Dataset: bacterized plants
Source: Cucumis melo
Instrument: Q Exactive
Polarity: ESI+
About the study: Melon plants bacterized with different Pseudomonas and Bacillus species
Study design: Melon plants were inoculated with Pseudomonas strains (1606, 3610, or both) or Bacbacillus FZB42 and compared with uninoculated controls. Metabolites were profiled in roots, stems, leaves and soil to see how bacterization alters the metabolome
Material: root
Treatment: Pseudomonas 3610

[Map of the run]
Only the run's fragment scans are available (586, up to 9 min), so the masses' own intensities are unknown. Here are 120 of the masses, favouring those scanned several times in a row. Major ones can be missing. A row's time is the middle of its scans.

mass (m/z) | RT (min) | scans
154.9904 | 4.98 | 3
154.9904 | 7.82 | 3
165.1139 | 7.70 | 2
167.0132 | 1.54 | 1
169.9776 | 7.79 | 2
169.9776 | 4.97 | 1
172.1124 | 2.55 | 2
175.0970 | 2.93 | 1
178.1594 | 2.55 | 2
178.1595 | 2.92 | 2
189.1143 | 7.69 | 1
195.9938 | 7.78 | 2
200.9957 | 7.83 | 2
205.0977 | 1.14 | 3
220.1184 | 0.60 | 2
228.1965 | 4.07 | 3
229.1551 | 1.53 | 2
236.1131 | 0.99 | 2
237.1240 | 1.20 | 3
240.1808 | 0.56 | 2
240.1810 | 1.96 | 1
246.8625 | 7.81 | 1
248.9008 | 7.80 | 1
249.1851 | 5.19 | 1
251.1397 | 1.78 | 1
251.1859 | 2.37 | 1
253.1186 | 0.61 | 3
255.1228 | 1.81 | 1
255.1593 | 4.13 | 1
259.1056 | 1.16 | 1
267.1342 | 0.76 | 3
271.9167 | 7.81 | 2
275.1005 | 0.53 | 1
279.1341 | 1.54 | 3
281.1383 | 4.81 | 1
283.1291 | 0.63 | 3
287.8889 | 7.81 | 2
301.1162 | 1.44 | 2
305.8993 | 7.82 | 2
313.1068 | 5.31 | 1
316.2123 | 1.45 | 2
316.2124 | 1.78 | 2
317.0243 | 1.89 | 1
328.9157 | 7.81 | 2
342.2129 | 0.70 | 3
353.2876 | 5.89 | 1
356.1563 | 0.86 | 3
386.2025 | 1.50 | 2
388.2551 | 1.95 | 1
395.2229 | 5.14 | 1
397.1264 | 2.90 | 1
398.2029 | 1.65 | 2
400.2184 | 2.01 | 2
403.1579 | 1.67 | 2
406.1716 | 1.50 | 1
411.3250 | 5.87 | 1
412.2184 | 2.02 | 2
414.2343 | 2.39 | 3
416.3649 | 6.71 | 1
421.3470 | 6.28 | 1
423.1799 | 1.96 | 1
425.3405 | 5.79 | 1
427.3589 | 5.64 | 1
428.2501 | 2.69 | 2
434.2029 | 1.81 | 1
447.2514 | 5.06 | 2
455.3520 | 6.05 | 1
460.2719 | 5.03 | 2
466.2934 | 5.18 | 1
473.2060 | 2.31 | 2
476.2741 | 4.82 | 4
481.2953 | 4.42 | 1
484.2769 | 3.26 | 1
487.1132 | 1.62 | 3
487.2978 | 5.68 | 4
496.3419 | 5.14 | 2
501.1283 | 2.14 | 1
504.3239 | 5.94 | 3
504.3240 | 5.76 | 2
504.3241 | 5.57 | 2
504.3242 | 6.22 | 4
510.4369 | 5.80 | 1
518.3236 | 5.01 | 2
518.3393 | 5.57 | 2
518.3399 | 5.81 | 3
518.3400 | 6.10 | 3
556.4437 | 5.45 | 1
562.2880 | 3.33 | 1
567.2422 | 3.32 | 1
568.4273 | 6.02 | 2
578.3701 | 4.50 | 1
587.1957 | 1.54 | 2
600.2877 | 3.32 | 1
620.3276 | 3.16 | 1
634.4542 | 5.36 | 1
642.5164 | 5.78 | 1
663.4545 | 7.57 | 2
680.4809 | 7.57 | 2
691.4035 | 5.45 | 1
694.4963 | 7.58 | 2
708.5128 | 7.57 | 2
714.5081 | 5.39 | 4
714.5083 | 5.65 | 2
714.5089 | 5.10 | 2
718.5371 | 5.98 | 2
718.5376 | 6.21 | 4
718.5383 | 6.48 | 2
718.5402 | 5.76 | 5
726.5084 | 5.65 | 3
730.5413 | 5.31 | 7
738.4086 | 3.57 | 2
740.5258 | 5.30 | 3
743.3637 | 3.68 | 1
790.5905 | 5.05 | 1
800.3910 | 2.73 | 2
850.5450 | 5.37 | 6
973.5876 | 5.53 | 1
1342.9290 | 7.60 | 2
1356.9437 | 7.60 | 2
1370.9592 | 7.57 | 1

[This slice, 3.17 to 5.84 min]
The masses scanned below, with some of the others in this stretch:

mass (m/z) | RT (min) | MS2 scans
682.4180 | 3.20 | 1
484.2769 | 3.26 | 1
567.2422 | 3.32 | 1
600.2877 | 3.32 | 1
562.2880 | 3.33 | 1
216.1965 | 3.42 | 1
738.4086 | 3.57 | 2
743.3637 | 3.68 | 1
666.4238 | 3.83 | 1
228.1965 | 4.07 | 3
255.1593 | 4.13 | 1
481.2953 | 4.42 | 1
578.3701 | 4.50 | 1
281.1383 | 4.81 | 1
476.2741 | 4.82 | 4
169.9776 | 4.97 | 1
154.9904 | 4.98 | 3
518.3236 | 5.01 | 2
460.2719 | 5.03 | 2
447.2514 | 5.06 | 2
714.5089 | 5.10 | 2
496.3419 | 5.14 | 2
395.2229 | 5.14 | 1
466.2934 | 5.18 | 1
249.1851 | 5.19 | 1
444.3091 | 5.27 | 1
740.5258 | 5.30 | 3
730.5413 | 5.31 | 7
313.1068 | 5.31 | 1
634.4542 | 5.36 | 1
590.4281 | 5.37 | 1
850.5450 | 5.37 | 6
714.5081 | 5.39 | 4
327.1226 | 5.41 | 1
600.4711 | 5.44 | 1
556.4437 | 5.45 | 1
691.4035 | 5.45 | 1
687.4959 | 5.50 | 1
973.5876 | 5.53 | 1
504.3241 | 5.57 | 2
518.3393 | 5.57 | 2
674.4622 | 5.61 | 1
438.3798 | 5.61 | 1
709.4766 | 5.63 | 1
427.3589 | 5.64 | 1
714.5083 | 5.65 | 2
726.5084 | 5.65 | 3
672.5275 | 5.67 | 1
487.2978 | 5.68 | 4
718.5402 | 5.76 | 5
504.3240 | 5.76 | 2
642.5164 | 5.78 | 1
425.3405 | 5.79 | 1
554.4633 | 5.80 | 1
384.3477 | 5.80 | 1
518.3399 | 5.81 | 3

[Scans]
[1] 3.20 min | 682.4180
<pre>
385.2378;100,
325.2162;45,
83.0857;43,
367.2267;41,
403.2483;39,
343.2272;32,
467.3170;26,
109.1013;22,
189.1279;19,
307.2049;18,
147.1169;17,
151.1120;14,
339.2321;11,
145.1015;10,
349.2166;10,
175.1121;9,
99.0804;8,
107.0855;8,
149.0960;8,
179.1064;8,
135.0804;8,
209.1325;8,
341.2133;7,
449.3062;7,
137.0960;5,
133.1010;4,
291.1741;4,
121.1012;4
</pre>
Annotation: Ion C36H60NO11+, likely [M+NH4]+ of C36H56O11; structure open. Class: Steroids and steroid derivatives.
Annotated peaks: 83.0857: C6H11+ | 99.0804: C6H11O+ | 107.0855: C8H11+ | 109.1013: C8H13+ | 121.1012: C9H13+ | 133.1010: C10H13+ | 135.0804: C9H11O+ | 137.0960: C9H13O+ | 145.1015: C11H13+ | 147.1169: C11H15+ | 149.0960: C10H13O+ | 151.1120: C10H15O+ | 175.1121: C12H15O+ | 179.1064: C11H15O2+ | 189.1279: C13H17O+ | 209.1325: C16H17+ | 291.1741: C21H23O+ | 307.2049: C22H27O+ | 325.2162: C22H29O2+ | 339.2321: C23H31O2+ | 343.2272: C22H31O3+ | 349.2166: C24H29O2+ | 367.2267: C24H31O3+ | 385.2378: C24H33O4+ | 403.2483: C24H35O5+

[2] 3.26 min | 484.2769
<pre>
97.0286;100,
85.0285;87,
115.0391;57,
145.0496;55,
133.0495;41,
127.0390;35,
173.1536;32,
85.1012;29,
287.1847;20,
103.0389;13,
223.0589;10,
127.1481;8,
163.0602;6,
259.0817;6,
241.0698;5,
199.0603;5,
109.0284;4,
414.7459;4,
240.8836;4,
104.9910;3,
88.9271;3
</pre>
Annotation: Ion C21H42NO11+, likely [M+NH4]+ of C21H38O11; structure open. Class: Fatty Acyls.
Annotated peaks: 85.0285: C4H5O2+ | 85.1012: C6H13+ | 97.0286: C5H5O2+ | 103.0389: C4H7O3+ | 109.0284: C6H5O2+ | 115.0391: C5H7O3+ | 127.0390: C6H7O3+ | 127.1481: C9H19+ | 133.0495: C5H9O4+ | 145.0496: C6H9O4+ | 163.0602: C6H11O5+ | 173.1536: C10H21O2+ | 199.0603: C9H11O5+ | 241.0698: C11H13O6+ | 259.0817: C11H15O7+ | 287.1847: C15H27O5+ (C6H15NO6 lost)

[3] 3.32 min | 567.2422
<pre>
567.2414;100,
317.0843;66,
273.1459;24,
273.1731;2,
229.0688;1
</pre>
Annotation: Ion C26H40NaO12+, likely [M+Na]+ of C26H40O12; structure open.
Annotated peaks: 273.1459: C15H22NaO3+ | 317.0843: C11H18NaO9+ | 567.2414: C26H40NaO12+ (precursor)

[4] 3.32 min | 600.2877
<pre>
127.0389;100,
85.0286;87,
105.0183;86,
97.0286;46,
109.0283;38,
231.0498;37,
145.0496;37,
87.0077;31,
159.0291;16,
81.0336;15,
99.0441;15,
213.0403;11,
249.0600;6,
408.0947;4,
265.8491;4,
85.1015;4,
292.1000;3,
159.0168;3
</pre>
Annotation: Ion C25H46NO15+, likely [M+NH4]+ of C25H42O15; structure open.
Annotated peaks: 81.0336: C5H5O+ | 85.0286: C4H5O2+ | 87.0077: C3H3O3+ | 97.0286: C5H5O2+ | 99.0441: C5H7O2+ | 105.0183: C3H5O4+ | 109.0283: C6H5O2+ | 127.0389: C6H7O3+ | 145.0496: C6H9O4+ | 159.0291: C6H7O5+ | 213.0403: C9H9O6+ | 231.0498: C9H11O7+ | 249.0600: C9H13O8+

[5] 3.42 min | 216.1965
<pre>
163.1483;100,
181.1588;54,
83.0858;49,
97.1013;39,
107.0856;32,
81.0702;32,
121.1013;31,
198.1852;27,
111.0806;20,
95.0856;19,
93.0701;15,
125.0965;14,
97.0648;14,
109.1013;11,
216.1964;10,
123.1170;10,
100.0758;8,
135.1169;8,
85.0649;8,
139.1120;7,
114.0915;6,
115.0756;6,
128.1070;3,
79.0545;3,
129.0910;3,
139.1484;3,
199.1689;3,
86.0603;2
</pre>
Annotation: Composition C12H26NO2+; not identified further.
Annotated peaks: 81.0702: C6H9+ | 83.0858: C6H11+ (C6H15NO2 lost) | 85.0649: C5H9O+ (C7H17NO lost) | 93.0701: C7H9+ | 95.0856: C7H11+ | 97.0648: C6H9O+ | 97.1013: C7H13+ (C5H13NO2 lost) | 100.0758: C5H10NO+ (C7H16O lost) | 107.0856: C8H11+ | 109.1013: C8H13+ | 111.0806: C7H11O+ | 114.0915: C6H12NO+ (C6H14O lost) | 115.0756: C6H11O2+ (C6H15N lost) | 121.1013: C9H13+ | 123.1170: C9H15+ | 135.1169: C10H15+ | 139.1120: C9H15O+ | 163.1483: C12H19+ (2 H2O + NH3 lost) | 181.1588: C12H21O+ (H2O + NH3 lost) | 198.1852: C12H24NO+ (H2O lost) | 216.1964: C12H26NO2+ (precursor)

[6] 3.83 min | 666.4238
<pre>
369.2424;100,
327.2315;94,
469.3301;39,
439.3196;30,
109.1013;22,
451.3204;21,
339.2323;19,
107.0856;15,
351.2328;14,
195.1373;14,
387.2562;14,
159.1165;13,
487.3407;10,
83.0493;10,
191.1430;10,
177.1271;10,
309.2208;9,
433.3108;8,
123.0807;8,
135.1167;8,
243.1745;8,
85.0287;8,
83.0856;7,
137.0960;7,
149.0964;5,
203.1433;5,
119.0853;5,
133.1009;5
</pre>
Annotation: Ion C36H60NO10+, likely [M+NH4]+ of C36H56O10; structure open.
Annotated peaks: 83.0493: C5H7O+ | 83.0856: C6H11+ | 85.0287: C4H5O2+ | 107.0856: C8H11+ | 109.1013: C8H13+ | 119.0853: C9H11+ | 123.0807: C8H11O+ | 133.1009: C10H13+ | 135.1167: C10H15+ | 137.0960: C9H13O+ | 149.0964: C10H13O+ | 159.1165: C12H15+ | 177.1271: C12H17O+ | 191.1430: C13H19O+ | 195.1373: C12H19O2+ | 203.1433: C14H19O+ | 243.1745: C17H23O+ | 309.2208: C22H29O+ | 327.2315: C22H31O2+ | 339.2323: C23H31O2+ | 351.2328: C24H31O2+ | 369.2424: C24H33O3+ | 439.3196: C29H43O3+ | 469.3301: C30H45O4+ (C6H15NO6 lost) | 487.3407: C30H47O5+ (C6H13NO5 lost)

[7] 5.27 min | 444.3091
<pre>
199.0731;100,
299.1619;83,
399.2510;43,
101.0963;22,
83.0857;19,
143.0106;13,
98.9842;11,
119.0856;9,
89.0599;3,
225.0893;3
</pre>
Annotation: Ion C20H47NO7P+, likely [M+NH4]+ of C20H43O7P; structure open.
Annotated peaks: 83.0857: C6H11+ | 98.9842: H4O4P+ | 101.0963: C6H13O+ | 119.0856: C9H11+ | 143.0106: C2H8O5P+ | 199.0731: C6H16O5P+ | 299.1619: C12H28O6P+ (C8H19NO lost) | 399.2510: C18H40O7P+ (C2H7N lost)
Candidates for C20H43O7P [M+NH4]+, with the chance of each: CCCCCCOCCOP(=O)(OCCOCCCC)OCCOCCCC (in silico) 10% | none of these 90%

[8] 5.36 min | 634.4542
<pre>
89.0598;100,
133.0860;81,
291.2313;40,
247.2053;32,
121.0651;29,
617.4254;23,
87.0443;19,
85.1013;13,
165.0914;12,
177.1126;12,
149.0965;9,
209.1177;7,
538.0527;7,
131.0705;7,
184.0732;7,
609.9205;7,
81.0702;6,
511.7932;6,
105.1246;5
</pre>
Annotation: [M+NH4]+ of C33H60O10. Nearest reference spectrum Nonoxynol-9, CCCCCCCCCc1ccc(OCCOCCOCCOCCOCCOCCOCCOCCOCCO)cc1; the fit is partial, so an isomer is as likely.
Annotated peaks: 85.1013: C6H13+ | 87.0443: C4H7O2+ | 89.0598: C4H9O2+ | 121.0651: C8H9O+ | 131.0705: C6H11O3+ | 133.0860: C6H13O3+ | 149.0965: C10H13O+ | 165.0914: C10H13O2+ | 177.1126: C8H17O4+ | 209.1177: C12H17O3+ | 247.2053: C17H27O+ | 291.2313: C19H31O2+ | 617.4254: C33H61O10+ (NH3 lost)

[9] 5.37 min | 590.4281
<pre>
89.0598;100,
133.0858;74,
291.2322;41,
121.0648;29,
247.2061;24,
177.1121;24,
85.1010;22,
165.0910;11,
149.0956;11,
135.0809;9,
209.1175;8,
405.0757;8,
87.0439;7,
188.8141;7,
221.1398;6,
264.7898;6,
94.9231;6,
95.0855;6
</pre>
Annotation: Tentatively CCCCCCCCCc1ccc(OCCOCCOCCOCCOCCOCCOCCOCCO)cc1 or a related isomer (C31H56O9, [M+NH4]+). Class: Phenol ethers.
Annotated peaks: 85.1010: C6H13+ | 87.0439: C4H7O2+ | 95.0855: C7H11+ | 121.0648: C8H9O+ | 135.0809: C9H11O+ | 149.0956: C10H13O+ | 165.0910: C10H13O2+ | 209.1175: C12H17O3+ | 247.2061: C17H27O+ | 291.2322: C19H31O2+
Candidates for C31H56O9 [M+NH4]+, with the chance of each: CCCCCCCCCc1ccc(OCCOCCOCCOCCOCCOCCOCCOCCO)cc1 30% | CCCCCCC(C)(C)c1ccc(OCCOCCOCCOCCOCCOCCOCCOCCO)cc1 20% | none of these 50%

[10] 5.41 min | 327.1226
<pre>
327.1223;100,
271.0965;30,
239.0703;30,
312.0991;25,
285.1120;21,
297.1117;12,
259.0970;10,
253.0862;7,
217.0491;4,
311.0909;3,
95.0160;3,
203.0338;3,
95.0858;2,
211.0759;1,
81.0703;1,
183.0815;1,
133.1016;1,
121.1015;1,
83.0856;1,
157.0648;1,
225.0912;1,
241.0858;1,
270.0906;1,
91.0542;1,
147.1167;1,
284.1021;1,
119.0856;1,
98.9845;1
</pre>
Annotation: Ion C19H19O5+, likely [M+H]+ of C19H18O5; structure open.
Annotated peaks: 81.0703: C6H9+ | 95.0858: C7H11+ | 183.0815: C13H11O+ (C6H8O4 lost) | 203.0338: C11H7O4+ (C8H12O lost) | 211.0759: C14H11O2+ (C5H8O3 lost) | 217.0491: C12H9O4+ (C7H10O lost) | 239.0703: C15H11O3+ (C4H8O2 lost) | 253.0862: C16H13O3+ (C3H6O2 lost) | 259.0970: C15H15O4+ (C4H4O lost) | 271.0965: C16H15O4+ (C3H4O lost) | 285.1120: C17H17O4+ (C2H2O lost) | 297.1117: C18H17O4+ (CH2O lost) | 311.0909: C18H15O5+ (CH4 lost) | 312.0991: C18H16O5+• | 327.1223: C19H19O5+ (precursor)

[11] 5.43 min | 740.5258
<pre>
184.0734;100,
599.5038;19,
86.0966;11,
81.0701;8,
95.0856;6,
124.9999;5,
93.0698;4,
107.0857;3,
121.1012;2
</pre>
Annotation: Composition C41H75NO8P+; not identified further. Class: Glycerophospholipids.
Annotated peaks: 81.0701: C6H9+ | 86.0966: C5H12N+ | 95.0856: C7H11+ | 124.9999: C2H6O4P+ | 184.0734: C5H15NO4P+ | 599.5038: C39H67O4+ (C2H8NO4P lost)

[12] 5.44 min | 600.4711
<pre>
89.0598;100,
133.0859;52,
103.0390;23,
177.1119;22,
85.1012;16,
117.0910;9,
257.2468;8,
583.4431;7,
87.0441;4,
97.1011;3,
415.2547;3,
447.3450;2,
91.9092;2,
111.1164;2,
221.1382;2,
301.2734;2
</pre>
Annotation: [M+NH4]+ of C30H62O10. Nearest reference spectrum Polidocanol, CCCCCCCCCCCCOCCOCCOCCOCCOCCOCCOCCOCCOCCO; the fit is partial, so an isomer is as likely. Branching and double-bond position are not determined by this spectrum. (Organooxygen compounds).
Annotated peaks: 85.1012: C6H13+ | 89.0598: C4H9O2+ | 117.0910: C6H13O2+ | 133.0859: C6H13O3+ | 177.1119: C8H17O4+ | 257.2468: C16H33O2+ | 301.2734: C18H37O3+

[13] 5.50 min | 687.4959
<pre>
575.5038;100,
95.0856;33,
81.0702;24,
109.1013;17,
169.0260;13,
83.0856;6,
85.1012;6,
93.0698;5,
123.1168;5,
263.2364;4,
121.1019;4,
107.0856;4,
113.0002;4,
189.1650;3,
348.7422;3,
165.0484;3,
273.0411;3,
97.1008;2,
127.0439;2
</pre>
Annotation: Ion C38H72O8P+, likely [M+H]+ of C38H71O8P; structure open. Class: Glycerophospholipids.
Annotated peaks: 81.0702: C6H9+ | 83.0856: C6H11+ | 85.1012: C6H13+ | 93.0698: C7H9+ | 95.0856: C7H11+ | 109.1013: C8H13+ | 123.1168: C9H15+ | 169.0260: C4H10O5P+ | 263.2364: C18H31O+ | 575.5038: C37H67O4+ (CH5O4P lost)

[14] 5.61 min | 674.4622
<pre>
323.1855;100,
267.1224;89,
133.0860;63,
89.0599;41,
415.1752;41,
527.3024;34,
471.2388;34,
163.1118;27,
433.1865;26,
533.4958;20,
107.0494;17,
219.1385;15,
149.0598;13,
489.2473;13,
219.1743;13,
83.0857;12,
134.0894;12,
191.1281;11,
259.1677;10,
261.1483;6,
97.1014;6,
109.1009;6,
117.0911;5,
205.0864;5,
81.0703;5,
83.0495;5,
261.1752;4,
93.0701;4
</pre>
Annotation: Composition C39H64NO8+; not identified further.
Annotated peaks: 81.0703: C6H9+ | 83.0495: C5H7O+ | 83.0857: C6H11+ | 93.0701: C7H9+ | 97.1014: C7H13+ | 107.0494: C7H7O+ | 109.1009: C8H13+ | 117.0911: C6H13O2+ | 149.0598: C9H9O2+ | 163.1118: C11H15O+ | 191.1281: C9H19O4+ | 205.0864: C12H13O3+ | 219.1385: C14H19O2+ | 219.1743: C15H23O+ | 261.1483: C16H21O3+ | 267.1224: C14H19O5+ | 323.1855: C18H27O5+ | 433.1865: C23H29O8+ | 489.2473: C27H37O8+ (C12H27N lost)

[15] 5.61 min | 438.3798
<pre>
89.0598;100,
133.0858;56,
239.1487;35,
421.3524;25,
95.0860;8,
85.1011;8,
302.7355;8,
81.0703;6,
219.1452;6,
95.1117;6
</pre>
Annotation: Ion C23H52NO6+, likely [M+NH4]+ of C23H48O6; structure open. Class: Organooxygen compounds.
Annotated peaks: 81.0703: C6H9+ | 85.1011: C6H13+ | 95.0860: C7H11+ | 239.1487: C10H23O6+ (C13H29N lost) | 421.3524: C23H49O6+ (NH3 lost)

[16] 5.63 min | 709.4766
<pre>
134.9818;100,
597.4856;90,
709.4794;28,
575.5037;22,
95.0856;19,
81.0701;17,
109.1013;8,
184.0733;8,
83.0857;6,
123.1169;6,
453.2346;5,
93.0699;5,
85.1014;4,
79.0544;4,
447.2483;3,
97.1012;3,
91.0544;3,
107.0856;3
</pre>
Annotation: Ion C38H71NaO8P+, likely [M+Na]+ of C38H71O8P; structure open. Class: Glycerophospholipids.
Annotated peaks: 81.0701: C6H9+ | 83.0857: C6H11+ | 93.0699: C7H9+ | 95.0856: C7H11+ | 109.1013: C8H13+ | 123.1169: C9H15+ | 134.9818: CH5NaO4P+ | 709.4794: C38H71NaO8P+ (precursor)

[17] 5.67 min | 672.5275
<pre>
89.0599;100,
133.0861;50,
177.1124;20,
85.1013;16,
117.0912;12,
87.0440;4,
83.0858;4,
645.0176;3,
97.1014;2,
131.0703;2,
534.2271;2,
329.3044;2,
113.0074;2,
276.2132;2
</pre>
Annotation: Tentatively CCCCCCCCCCCCCCOCCOCCOCCOCCOCCOCCOCCOCCOCCOCCO or a related isomer (C34H70O11, [M+NH4]+). Class: Organooxygen compounds.
Annotated peaks: 85.1013: C6H13+ | 87.0440: C4H7O2+ | 89.0599: C4H9O2+ | 117.0912: C6H13O2+ | 133.0861: C6H13O3+ | 177.1124: C8H17O4+

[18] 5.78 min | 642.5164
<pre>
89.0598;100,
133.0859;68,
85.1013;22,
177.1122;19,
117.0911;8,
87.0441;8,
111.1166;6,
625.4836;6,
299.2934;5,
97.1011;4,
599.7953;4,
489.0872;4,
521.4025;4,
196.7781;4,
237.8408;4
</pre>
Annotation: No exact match. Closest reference: Polidocanol, CCCCCCCCCCCCOCCOCCOCCOCCOCCOCCOCCOCCOCCO ([M+NH4]+ 600.4681), shifted by +42.0470 (+C3H6). That gives C33H68O10 ([M+NH4]+). The link is tentative.
Annotated peaks: 85.1013: C6H13+ | 87.0441: C4H7O2+ | 89.0598: C4H9O2+ | 97.1011: C7H13+ | 111.1166: C8H15+ | 117.0911: C6H13O2+ | 133.0859: C6H13O3+ | 177.1122: C8H17O4+ | 299.2934: C19H39O2+

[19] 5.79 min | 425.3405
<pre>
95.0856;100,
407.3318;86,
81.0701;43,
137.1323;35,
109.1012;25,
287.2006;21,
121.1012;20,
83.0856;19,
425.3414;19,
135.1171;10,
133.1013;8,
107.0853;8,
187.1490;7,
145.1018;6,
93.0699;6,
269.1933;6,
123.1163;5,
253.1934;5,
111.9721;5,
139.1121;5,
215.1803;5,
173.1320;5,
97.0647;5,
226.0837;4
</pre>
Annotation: Composition C29H45O2+; not identified further.
Annotated peaks: 81.0701: C6H9+ | 83.0856: C6H11+ | 93.0699: C7H9+ | 95.0856: C7H11+ | 97.0647: C6H9O+ | 107.0853: C8H11+ | 109.1012: C8H13+ | 121.1012: C9H13+ | 123.1163: C9H15+ | 133.1013: C10H13+ | 135.1171: C10H15+ | 137.1323: C10H17+ | 139.1121: C9H15O+ | 145.1018: C11H13+ | 173.1320: C13H17+ | 187.1490: C14H19+ | 215.1803: C16H23+ | 287.2006: C19H27O2+ (C10H18 lost) | 407.3318: C29H43O+ (H2O lost) | 425.3414: C29H45O2+ (precursor)

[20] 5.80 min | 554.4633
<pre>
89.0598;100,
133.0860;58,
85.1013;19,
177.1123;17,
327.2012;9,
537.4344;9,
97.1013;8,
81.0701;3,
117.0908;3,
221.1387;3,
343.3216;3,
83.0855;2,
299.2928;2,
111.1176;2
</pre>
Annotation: Ion C29H64NO8+, likely [M+NH4]+ of C29H60O8; structure open. Class: Organooxygen compounds.
Annotated peaks: 85.1013: C6H13+ | 97.1013: C7H13+ | 327.2012: C14H31O8+ | 537.4344: C29H61O8+ (NH3 lost)
Candidates for C29H60O8 [M+NH4]+, with the chance of each: CCCCCCCCCCCCCCCOCCOCCOCCOCCOCCOCCOCCO 48% | none of these 52%

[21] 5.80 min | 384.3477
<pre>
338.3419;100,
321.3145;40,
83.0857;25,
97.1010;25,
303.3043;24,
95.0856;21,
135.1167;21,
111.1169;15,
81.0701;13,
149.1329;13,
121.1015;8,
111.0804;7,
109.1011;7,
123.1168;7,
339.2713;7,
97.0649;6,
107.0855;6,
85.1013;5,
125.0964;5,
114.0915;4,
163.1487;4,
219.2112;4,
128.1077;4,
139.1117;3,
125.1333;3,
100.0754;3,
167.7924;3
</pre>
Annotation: Ion C23H46NO3+, likely [M+H]+ of C23H45NO3; structure open.
Annotated peaks: 81.0701: C6H9+ | 83.0857: C6H11+ | 85.1013: C6H13+ | 95.0856: C7H11+ | 97.0649: C6H9O+ | 97.1010: C7H13+ | 107.0855: C8H11+ | 109.1011: C8H13+ | 111.0804: C7H11O+ | 111.1169: C8H15+ | 114.0915: C6H12NO+ | 121.1015: C9H13+ | 123.1168: C9H15+ | 125.0964: C8H13O+ | 135.1167: C10H15+ | 149.1329: C11H17+ | 163.1487: C12H19+ | 303.3043: C22H39+ | 321.3145: C22H41O+ (CH5NO2 lost) | 338.3419: C22H44NO+ (CH2O2 lost)
Candidates for C23H45NO3 [M+H]+, with the chance of each: 23-amino-23-oxotricosanoic acid, NC(=O)CCCCCCCCCCCCCCCCCCCCCC(=O)O 14% | none of these 86%

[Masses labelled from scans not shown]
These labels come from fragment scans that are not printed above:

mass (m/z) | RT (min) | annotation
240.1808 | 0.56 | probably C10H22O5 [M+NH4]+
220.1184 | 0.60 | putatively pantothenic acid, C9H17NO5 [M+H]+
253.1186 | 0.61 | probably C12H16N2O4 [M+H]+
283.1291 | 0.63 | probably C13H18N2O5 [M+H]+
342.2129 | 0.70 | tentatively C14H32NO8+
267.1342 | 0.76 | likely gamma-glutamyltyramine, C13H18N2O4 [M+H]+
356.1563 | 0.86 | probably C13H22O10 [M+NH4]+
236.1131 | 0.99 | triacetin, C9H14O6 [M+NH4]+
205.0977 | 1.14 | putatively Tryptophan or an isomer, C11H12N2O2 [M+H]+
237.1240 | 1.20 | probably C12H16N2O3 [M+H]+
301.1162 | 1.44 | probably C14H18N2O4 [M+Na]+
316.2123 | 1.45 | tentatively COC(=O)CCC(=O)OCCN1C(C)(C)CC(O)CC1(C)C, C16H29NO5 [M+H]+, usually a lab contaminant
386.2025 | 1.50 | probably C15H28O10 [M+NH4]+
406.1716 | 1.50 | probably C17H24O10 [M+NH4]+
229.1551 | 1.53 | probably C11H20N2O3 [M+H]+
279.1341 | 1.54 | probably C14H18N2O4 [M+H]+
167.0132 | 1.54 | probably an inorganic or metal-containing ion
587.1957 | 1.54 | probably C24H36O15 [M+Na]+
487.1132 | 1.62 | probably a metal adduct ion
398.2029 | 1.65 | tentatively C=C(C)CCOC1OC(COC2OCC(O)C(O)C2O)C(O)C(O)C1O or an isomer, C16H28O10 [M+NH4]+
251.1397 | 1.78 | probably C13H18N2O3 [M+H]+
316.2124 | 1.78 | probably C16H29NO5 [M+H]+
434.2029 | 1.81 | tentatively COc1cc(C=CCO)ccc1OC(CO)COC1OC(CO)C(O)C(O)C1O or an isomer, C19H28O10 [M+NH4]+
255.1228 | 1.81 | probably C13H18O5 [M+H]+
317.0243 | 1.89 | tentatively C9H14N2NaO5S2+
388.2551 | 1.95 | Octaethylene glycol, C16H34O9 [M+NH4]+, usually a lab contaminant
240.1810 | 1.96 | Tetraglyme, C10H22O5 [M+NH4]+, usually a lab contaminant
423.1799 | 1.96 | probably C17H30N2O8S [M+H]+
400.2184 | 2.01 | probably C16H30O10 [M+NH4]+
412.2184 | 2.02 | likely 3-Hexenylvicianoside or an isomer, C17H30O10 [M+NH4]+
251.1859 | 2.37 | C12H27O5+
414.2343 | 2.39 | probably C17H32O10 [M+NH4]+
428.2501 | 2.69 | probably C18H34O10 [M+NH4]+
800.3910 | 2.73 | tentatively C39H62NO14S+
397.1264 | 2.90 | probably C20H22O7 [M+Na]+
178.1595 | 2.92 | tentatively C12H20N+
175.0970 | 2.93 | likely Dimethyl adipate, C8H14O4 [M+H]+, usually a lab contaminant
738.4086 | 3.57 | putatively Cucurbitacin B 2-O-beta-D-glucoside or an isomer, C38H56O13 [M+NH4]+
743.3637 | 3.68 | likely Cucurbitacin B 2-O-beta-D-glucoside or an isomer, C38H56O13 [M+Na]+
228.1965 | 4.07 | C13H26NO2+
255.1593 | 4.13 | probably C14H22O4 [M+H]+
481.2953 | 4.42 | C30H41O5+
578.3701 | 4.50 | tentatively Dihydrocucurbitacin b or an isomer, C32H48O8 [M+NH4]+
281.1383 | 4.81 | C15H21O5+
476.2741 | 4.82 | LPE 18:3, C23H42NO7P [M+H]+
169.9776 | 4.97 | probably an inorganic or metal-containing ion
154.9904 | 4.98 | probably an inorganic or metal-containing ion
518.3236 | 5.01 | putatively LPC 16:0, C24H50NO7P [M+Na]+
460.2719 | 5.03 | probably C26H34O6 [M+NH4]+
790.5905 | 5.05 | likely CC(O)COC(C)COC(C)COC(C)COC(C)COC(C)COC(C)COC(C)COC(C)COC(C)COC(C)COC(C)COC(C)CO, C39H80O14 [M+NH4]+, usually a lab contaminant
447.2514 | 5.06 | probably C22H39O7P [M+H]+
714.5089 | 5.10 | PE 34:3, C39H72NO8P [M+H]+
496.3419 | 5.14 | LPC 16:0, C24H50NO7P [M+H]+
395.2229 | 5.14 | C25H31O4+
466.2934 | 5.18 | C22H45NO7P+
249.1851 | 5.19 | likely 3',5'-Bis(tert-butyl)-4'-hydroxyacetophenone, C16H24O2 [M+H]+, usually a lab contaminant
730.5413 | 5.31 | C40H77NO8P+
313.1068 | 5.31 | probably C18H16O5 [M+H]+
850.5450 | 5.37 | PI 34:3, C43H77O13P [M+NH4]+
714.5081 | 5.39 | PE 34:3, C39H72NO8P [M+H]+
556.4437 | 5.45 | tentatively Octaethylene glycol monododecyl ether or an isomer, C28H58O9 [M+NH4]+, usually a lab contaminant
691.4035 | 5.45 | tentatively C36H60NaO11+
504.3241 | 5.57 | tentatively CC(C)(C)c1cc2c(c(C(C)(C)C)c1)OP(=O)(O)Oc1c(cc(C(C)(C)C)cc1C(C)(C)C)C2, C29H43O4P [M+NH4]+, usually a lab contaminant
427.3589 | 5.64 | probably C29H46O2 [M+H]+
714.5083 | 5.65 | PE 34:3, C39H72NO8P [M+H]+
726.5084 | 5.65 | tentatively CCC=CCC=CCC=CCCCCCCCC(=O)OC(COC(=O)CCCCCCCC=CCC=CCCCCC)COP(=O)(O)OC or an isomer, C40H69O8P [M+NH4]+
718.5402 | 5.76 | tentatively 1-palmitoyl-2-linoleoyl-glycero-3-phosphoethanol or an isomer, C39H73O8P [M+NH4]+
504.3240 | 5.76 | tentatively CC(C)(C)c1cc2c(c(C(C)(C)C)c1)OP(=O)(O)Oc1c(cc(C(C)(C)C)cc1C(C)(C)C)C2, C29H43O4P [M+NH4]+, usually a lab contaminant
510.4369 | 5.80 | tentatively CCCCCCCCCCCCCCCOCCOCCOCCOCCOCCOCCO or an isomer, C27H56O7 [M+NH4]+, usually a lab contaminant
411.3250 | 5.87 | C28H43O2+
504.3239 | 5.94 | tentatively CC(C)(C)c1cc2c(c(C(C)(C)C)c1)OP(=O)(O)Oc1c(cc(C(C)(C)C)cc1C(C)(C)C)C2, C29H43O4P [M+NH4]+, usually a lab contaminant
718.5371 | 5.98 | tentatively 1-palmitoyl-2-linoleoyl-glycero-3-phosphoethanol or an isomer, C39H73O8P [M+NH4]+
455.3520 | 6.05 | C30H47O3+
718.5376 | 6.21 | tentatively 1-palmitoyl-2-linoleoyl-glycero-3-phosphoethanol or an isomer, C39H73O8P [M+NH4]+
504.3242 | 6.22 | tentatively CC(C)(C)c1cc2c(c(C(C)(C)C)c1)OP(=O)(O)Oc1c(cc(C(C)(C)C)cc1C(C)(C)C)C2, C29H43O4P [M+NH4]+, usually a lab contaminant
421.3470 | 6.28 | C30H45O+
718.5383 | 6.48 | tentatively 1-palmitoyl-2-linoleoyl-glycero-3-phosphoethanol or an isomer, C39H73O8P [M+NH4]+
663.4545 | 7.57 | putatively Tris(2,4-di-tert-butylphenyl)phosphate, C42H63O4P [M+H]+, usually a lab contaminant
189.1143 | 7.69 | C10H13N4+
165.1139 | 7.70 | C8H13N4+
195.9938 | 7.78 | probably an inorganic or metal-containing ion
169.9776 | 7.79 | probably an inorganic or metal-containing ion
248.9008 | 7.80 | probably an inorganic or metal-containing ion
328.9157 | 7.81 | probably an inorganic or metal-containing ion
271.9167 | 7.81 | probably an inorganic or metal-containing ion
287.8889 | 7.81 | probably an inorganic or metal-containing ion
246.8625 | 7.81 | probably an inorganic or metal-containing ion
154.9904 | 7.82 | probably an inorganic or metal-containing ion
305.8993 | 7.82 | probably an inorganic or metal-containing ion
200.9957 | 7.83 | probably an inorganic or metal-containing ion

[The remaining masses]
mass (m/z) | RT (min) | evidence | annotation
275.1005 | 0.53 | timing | probably [M+Na]+ of the molecule that gives 253.1186 (C12H16N2O4)
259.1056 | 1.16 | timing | probably [M+Na]+ of the molecule that gives 237.1240 (C12H16N2O3)
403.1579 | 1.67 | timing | probably [M+Na]+ of the molecule that gives 398.2029 (tentatively C=C(C)CCOC1OC(COC2OCC(O)C(O)C2O)C(O)C(O)C1O or an isomer)
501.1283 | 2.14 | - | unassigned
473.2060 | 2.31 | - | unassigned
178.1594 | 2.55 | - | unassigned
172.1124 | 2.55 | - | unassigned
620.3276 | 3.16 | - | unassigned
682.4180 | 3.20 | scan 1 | probably C36H56O11 [M+NH4]+
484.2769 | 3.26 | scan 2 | probably C21H38O11 [M+NH4]+
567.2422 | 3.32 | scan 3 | probably C26H40O12 [M+Na]+
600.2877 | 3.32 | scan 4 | probably C25H42O15 [M+NH4]+
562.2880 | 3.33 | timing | probably [M+NH4]+ of the molecule that gives 567.2422 (C26H40O12)
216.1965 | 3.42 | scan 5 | C12H26NO2+
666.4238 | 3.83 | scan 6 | probably C36H56O10 [M+NH4]+
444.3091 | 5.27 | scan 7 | probably C20H43O7P [M+NH4]+
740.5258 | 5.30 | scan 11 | C41H75NO8P+
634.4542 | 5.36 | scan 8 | tentatively Nonoxynol-9 or an isomer, C33H60O10 [M+NH4]+, usually a lab contaminant
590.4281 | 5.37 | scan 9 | tentatively CCCCCCCCCc1ccc(OCCOCCOCCOCCOCCOCCOCCOCCO)cc1 or an isomer, C31H56O9 [M+NH4]+, usually a lab contaminant
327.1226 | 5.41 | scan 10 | probably C19H18O5 [M+H]+
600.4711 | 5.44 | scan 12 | tentatively Polidocanol or an isomer, C30H62O10 [M+NH4]+, usually a lab contaminant
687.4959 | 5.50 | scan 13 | probably C38H71O8P [M+H]+
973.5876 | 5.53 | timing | probably [2M+H]+ of the molecule that gives 504.3241 (C29H43O4P), usually a lab contaminant
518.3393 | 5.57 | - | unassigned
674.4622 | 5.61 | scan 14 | C39H64NO8+
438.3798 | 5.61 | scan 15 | probably C23H48O6 [M+NH4]+
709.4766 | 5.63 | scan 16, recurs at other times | probably C38H71O8P [M+Na]+ (perhaps background, or a peak's tail)
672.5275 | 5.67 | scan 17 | tentatively CCCCCCCCCCCCCCOCCOCCOCCOCCOCCOCCOCCOCCOCCOCCO or an isomer, C34H70O11 [M+NH4]+, usually a lab contaminant
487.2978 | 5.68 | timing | probably [M+H]+ of the molecule that gives 504.3240 (C29H43O4P), usually a lab contaminant
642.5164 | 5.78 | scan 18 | probably C33H68O10 [M+NH4]+
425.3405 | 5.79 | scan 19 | C29H45O2+
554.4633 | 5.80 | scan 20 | probably C29H60O8 [M+NH4]+
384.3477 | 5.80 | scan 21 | probably C23H45NO3 [M+H]+
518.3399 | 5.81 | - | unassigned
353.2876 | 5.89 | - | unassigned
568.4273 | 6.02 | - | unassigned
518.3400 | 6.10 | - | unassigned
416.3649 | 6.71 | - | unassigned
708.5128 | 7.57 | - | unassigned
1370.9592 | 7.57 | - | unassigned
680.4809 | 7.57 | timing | probably [M+NH4]+ of the molecule that gives 663.4545 (putatively Tris(2,4-di-tert-butylphenyl)phosphate), usually a lab contaminant
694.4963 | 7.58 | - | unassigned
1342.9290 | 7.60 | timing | probably [2M+NH4]+ of the molecule that gives 663.4545 (putatively Tris(2,4-di-tert-butylphenyl)phosphate), usually a lab contaminant
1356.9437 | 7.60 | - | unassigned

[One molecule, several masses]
- At 0.61 min, 2 masses probably come from one molecule, C12H16N2O4: 253.1186 [M+H]+ and 275.1005 [M+Na]+.
- At 1.20 min, 2 masses probably come from one molecule, C12H16N2O3: 237.1240 [M+H]+ and 259.1056 [M+Na]+.
- At 1.65 min, 2 masses probably come from one molecule, tentatively C=C(C)CCOC1OC(COC2OCC(O)C(O)C2O)C(O)C(O)C1O or an isomer (C16H28O10): 398.2029 [M+NH4]+ and 403.1579 [M+Na]+.
- At 3.32 min, 2 masses probably come from one molecule, C26H40O12: 567.2422 [M+Na]+ and 562.2880 [M+NH4]+.
- At 5.57 min, 2 masses probably come from one molecule, tentatively CC(C)(C)c1cc2c(c(C(C)(C)C)c1)OP(=O)(O)Oc1c(cc(C(C)(C)C)cc1C(C)(C)C)C2 (C29H43O4P), usually a lab contaminant: 504.3241 [M+NH4]+ and 973.5876 [2M+H]+.
- At 5.76 min, 2 masses probably come from one molecule, tentatively CC(C)(C)c1cc2c(c(C(C)(C)C)c1)OP(=O)(O)Oc1c(cc(C(C)(C)C)cc1C(C)(C)C)C2 (C29H43O4P), usually a lab contaminant: 504.3240 [M+NH4]+ and 487.2978 [M+H]+.
- At 7.57 min, 3 masses probably come from one molecule, putatively Tris(2,4-di-tert-butylphenyl)phosphate (C42H63O4P), usually a lab contaminant: 663.4545 [M+H]+, 680.4809 [M+NH4]+ and 1342.9290 [2M+NH4]+.